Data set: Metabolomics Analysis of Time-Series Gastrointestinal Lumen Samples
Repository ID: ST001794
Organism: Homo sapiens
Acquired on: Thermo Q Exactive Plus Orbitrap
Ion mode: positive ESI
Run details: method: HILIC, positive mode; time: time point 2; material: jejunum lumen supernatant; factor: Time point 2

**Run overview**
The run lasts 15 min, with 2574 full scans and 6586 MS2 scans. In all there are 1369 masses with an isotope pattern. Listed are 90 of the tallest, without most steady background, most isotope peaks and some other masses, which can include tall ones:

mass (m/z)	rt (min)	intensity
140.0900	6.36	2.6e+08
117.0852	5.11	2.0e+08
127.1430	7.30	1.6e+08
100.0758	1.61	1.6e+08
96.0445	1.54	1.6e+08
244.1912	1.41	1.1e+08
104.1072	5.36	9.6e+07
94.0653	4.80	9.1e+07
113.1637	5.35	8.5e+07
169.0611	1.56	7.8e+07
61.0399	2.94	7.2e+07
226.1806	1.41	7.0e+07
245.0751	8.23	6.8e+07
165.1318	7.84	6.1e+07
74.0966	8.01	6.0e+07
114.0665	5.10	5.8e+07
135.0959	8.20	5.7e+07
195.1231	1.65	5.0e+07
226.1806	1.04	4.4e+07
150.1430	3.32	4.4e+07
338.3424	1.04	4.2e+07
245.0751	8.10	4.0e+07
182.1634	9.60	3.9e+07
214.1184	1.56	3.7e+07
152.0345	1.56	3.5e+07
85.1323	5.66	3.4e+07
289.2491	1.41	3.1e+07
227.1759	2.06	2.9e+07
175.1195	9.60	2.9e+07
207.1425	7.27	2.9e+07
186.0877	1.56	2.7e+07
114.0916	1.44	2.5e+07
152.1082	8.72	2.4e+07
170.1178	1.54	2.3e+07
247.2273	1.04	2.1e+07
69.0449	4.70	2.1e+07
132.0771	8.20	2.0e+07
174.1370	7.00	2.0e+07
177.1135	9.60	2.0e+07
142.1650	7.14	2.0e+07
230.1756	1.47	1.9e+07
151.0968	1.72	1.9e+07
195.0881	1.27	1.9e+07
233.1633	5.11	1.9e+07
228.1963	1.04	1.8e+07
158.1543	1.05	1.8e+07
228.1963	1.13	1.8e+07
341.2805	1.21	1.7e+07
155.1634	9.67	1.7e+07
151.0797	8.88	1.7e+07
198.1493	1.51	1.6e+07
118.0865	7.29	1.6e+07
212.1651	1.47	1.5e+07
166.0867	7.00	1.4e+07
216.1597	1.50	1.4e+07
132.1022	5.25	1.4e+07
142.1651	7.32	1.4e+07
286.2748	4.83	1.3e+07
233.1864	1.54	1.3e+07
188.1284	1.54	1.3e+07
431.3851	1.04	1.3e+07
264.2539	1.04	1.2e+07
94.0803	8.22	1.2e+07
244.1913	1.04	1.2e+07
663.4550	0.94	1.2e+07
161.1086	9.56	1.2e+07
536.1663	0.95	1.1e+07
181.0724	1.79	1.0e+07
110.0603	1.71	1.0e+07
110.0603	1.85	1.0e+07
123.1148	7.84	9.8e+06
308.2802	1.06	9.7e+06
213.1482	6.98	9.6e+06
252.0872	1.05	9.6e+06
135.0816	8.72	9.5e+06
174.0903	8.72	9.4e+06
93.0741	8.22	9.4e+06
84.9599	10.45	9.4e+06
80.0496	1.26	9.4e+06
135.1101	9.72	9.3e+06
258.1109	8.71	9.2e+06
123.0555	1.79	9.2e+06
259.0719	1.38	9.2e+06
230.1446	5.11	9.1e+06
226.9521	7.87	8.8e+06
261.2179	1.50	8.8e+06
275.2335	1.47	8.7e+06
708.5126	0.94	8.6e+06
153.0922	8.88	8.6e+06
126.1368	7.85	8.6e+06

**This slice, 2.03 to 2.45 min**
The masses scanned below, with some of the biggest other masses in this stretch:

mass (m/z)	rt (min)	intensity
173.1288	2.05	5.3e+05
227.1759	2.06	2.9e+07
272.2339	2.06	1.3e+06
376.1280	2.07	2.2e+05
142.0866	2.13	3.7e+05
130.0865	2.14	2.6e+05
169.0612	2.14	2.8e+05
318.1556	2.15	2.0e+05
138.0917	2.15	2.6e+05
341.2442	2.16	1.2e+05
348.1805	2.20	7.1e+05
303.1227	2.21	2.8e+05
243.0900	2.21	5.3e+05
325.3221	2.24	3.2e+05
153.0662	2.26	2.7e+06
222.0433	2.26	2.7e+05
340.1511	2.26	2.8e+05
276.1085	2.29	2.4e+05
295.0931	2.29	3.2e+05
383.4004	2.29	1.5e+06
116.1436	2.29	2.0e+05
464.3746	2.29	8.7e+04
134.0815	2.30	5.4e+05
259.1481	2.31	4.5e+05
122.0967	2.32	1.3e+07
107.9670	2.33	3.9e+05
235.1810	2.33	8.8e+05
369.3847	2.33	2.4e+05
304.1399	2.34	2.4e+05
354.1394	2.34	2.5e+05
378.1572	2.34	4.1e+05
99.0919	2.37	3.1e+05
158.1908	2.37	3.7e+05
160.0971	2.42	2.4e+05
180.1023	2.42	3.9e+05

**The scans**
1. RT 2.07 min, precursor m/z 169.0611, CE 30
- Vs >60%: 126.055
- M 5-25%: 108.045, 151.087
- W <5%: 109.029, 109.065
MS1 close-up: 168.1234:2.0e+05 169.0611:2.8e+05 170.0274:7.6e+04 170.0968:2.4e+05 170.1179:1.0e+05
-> Likely formula C7H8N2O3 ([M+H]+, ion C7H9N2O3+). (p = 0.94)

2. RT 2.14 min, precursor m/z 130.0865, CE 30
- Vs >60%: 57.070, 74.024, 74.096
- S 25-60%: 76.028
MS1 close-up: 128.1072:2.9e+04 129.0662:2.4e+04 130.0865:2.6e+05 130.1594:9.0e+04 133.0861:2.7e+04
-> The ion is C6H12NO2+. (p = 0.99).
Candidates for C6H11NO2 [M+H]+, with the chance of each:
N-tert-butyl-2-oxoacetamide, CC(C)(C)NC(=O)C=O: 0.14
not listed: 0.86

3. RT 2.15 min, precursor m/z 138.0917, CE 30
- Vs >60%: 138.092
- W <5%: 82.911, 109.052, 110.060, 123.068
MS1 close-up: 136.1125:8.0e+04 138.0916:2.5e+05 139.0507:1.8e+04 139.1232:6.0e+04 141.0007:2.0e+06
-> Likely formula C8H11NO ([M+H]+, ion C8H12NO+). (p = 0.90).
Candidates for C8H11NO [M+H]+, with the chance of each:
4-(ethylamino)phenol, CCNc1ccc(O)cc1: 0.42
2-(1-methylcyclopropyl)-4H-1,4-oxazine, CC1(C2=CNC=CO2)CC1: 0.06
4-ethenyl-2-ethyl-1,2-dihydropyrrol-3-one, C=CC1=CNC(CC)C1=O: 0.05
not listed: 0.47

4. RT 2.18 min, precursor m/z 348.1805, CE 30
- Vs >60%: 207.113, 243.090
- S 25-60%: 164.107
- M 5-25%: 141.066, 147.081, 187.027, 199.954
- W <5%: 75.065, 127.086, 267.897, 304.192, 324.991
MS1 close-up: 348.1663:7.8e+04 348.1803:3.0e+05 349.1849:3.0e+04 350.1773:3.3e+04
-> Formula candidates: C13H27N5O4P+ 0.47. Fragments with one fitting formula: 164.107 C10H14NO+, 141.066 C6H9N2O2+.

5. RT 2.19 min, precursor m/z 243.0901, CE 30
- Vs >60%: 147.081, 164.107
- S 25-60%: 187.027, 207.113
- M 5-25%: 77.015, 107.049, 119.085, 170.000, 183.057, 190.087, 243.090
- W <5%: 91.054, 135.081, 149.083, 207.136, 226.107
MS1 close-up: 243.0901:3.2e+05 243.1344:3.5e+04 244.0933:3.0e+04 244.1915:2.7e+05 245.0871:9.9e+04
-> Tentative composition C11H16ClN2O2+. (p = 0.81)

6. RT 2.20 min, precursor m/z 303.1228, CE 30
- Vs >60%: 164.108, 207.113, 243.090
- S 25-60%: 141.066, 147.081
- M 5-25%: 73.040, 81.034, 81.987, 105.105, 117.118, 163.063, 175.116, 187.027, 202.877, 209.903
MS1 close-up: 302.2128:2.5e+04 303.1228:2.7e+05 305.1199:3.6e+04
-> Formula candidates: C11H20N4O4P+ 0.56. The first would be C11H19N4O4P as [M+H]+. Fragments with one fitting formula: 164.108 C10H14NO+, 141.066 C6H9N2O2+, 81.034 C5H5O+, 73.040 C2H5N2O+.

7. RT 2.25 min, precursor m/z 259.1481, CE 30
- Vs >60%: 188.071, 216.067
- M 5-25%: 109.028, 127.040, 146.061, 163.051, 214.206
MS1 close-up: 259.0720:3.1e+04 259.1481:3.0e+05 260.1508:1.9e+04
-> Unassigned.

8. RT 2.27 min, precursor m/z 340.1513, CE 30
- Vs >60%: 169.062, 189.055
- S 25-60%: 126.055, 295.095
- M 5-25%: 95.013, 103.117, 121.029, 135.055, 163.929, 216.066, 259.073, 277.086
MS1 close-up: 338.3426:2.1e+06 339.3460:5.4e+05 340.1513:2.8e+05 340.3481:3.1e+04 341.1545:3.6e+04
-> Formula candidates: C15H22N3O6+ 0.81. The first would be C15H21N3O6 as [M+H]+. Fragments with one fitting formula: 169.062 C7H9N2O3+, 126.055 C6H8NO2+, 95.013 C5H3O2+.

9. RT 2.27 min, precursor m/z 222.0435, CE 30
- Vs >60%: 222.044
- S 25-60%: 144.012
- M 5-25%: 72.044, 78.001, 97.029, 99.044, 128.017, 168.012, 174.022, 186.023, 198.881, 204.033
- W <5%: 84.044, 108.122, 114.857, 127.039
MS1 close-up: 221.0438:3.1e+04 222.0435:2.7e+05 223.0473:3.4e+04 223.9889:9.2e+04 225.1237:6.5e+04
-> The ion is C7H12NO5S+. (p = 0.95)

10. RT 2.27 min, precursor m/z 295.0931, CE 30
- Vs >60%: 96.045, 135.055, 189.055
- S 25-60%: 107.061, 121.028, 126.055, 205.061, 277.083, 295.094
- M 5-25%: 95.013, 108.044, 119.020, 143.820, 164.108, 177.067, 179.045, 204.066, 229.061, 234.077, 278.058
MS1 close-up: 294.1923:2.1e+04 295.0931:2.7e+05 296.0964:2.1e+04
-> Level 4: C13H15N2O6+.

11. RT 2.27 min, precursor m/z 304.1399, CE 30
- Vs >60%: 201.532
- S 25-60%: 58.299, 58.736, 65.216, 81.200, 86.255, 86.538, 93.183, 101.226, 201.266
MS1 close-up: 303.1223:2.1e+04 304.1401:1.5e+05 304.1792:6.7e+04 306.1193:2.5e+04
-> The ion is C13H22NO7+. A better scan would help confirm this. Much of the strong signal is not assigned to this ion.

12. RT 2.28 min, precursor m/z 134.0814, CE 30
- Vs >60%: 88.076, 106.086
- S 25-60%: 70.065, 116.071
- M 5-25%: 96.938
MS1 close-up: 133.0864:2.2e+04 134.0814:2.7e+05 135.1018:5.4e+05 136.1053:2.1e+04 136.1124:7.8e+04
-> N,N-Bis(2-hydroxyethyl)formamide, O=CN(CCO)CCO or a close isomer (C5H11NO3, [M+H]+). (p = 0.98). Likely class: Carboxylic acids and derivatives.
Candidates for C5H11NO3 [M+H]+, with the chance of each:
N,N-Bis(2-hydroxyethyl)formamide, O=CN(CCO)CCO: 0.30
not listed: 0.70

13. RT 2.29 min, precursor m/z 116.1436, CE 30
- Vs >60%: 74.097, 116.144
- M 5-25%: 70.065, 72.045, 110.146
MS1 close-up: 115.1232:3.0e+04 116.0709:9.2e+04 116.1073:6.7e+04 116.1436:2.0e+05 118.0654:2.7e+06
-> Likely formula C7H17N ([M+H]+, ion C7H18N+). (p = 0.89).
Candidates for C7H17N [M+H]+, with the chance of each:
CCCN(CC)CC: 0.28
Heptylamine, CCCCCCCN: 0.06
N-methyl-N-propan-2-ylpropan-2-amine, CC(C)N(C)C(C)C: 0.04
not listed: 0.62

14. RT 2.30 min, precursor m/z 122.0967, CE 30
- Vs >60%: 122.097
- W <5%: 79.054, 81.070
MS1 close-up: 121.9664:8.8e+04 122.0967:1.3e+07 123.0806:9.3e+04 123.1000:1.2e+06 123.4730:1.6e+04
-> The ion is C8H12N+. A better scan would help confirm this. (p = 0.98)

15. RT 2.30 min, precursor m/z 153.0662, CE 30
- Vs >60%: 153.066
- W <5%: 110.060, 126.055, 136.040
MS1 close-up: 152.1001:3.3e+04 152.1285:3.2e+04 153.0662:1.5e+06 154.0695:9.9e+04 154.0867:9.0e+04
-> Likely formula C7H8N2O2 ([M+H]+, ion C7H9N2O2+). (p = 0.92). Likely class: Pyridines and derivatives.
Candidates, with the chance of each:
N1-Methyl-2-pyridone-5-carboxamide, Cn1cc(C(N)=O)ccc1=O as [M+H]+: 0.48
5-hydroxy-1-methylpyridin-1-ium-3-carboxamide, C[n+]1cc(O)cc(C(N)=O)c1 as [M]+: 0.05
not listed: 0.47

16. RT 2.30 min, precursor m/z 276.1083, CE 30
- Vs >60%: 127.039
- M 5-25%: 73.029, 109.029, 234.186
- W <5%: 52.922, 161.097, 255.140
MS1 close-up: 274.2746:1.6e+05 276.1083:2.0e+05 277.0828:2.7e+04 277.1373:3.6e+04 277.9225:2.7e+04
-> Likely formula C11H14O7 ([M+NH4]+, ion C11H18NO7+). (p = 0.94). Likely class: Organooxygen compounds.
Candidates for C11H14O7 [M+NH4]+, with the chance of each:
O=Cc1ccc(COC2OCC(O)C(O)C2O)o1: 0.13
2-(2,3-dihydroxyphenoxy)oxane-3,4,5-triol, Oc1cccc(OC2OCC(O)C(O)C2O)c1O: 0.07
not listed: 0.80

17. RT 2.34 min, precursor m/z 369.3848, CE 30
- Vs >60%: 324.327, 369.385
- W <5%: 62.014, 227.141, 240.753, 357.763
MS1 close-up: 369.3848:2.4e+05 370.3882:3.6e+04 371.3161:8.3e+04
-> Likely formula C23H48N2O ([M+H]+, ion C23H49N2O+). (p = 0.78)

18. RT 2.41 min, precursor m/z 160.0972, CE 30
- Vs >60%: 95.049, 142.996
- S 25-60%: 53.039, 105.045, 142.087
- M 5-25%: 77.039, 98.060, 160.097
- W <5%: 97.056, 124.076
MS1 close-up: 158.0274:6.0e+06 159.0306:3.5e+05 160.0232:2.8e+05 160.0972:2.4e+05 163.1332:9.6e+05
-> Likely formula C7H13NO3 ([M+H]+, ion C7H14NO3+). (p = 0.91).
Candidates for C7H13NO3 [M+H]+, with the chance of each:
calystegine A3, OC1CC2CCC(O)(N2)C1O: 0.13
8-azabicyclo[3.2.1]octane-1,2,7-triol, OC1CCC2CC(O)C1(O)N2: 0.08
not listed: 0.79

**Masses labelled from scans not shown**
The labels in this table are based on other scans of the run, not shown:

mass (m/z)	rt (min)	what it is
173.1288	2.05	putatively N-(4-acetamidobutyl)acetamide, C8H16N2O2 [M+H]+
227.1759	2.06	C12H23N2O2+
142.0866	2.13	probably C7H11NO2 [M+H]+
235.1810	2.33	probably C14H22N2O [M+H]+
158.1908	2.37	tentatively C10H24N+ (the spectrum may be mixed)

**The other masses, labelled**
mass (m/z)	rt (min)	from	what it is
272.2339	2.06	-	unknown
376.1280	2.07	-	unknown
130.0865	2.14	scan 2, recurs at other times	C6H12NO2+ (perhaps background, or a peak's tail)
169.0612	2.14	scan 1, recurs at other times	probably C7H8N2O3 [M+H]+ (perhaps background, or a peak's tail)
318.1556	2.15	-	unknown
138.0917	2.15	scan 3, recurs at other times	probably C8H11NO [M+H]+ (perhaps background, or a peak's tail)
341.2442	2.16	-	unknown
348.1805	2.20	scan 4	unknown
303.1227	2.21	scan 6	unknown
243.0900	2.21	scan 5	tentatively C11H16ClN2O2+
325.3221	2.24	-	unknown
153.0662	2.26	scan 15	probably C7H8N2O2 [M+H]+
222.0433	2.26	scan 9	C7H12NO5S+
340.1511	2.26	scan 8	unknown
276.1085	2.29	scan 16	probably C11H14O7 [M+NH4]+
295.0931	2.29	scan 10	C13H15N2O6+
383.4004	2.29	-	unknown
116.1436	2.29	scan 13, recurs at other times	probably C7H17N [M+H]+ (perhaps background, or a peak's tail)
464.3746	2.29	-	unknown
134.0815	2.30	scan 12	N,N-Bis(2-hydroxyethyl)formamide or an isomer, C5H11NO3 [M+H]+, usually a lab contaminant
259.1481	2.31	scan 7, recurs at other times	unknown (perhaps background, or a peak's tail)
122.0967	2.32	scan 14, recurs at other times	probably C8H12N+ (perhaps background, or a peak's tail)
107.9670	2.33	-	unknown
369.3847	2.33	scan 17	probably C23H48N2O [M+H]+
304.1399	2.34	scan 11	probably C13H22NO7+ (the spectrum may be mixed)
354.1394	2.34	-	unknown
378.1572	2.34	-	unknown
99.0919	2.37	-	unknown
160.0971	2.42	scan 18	probably C7H13NO3 [M+H]+
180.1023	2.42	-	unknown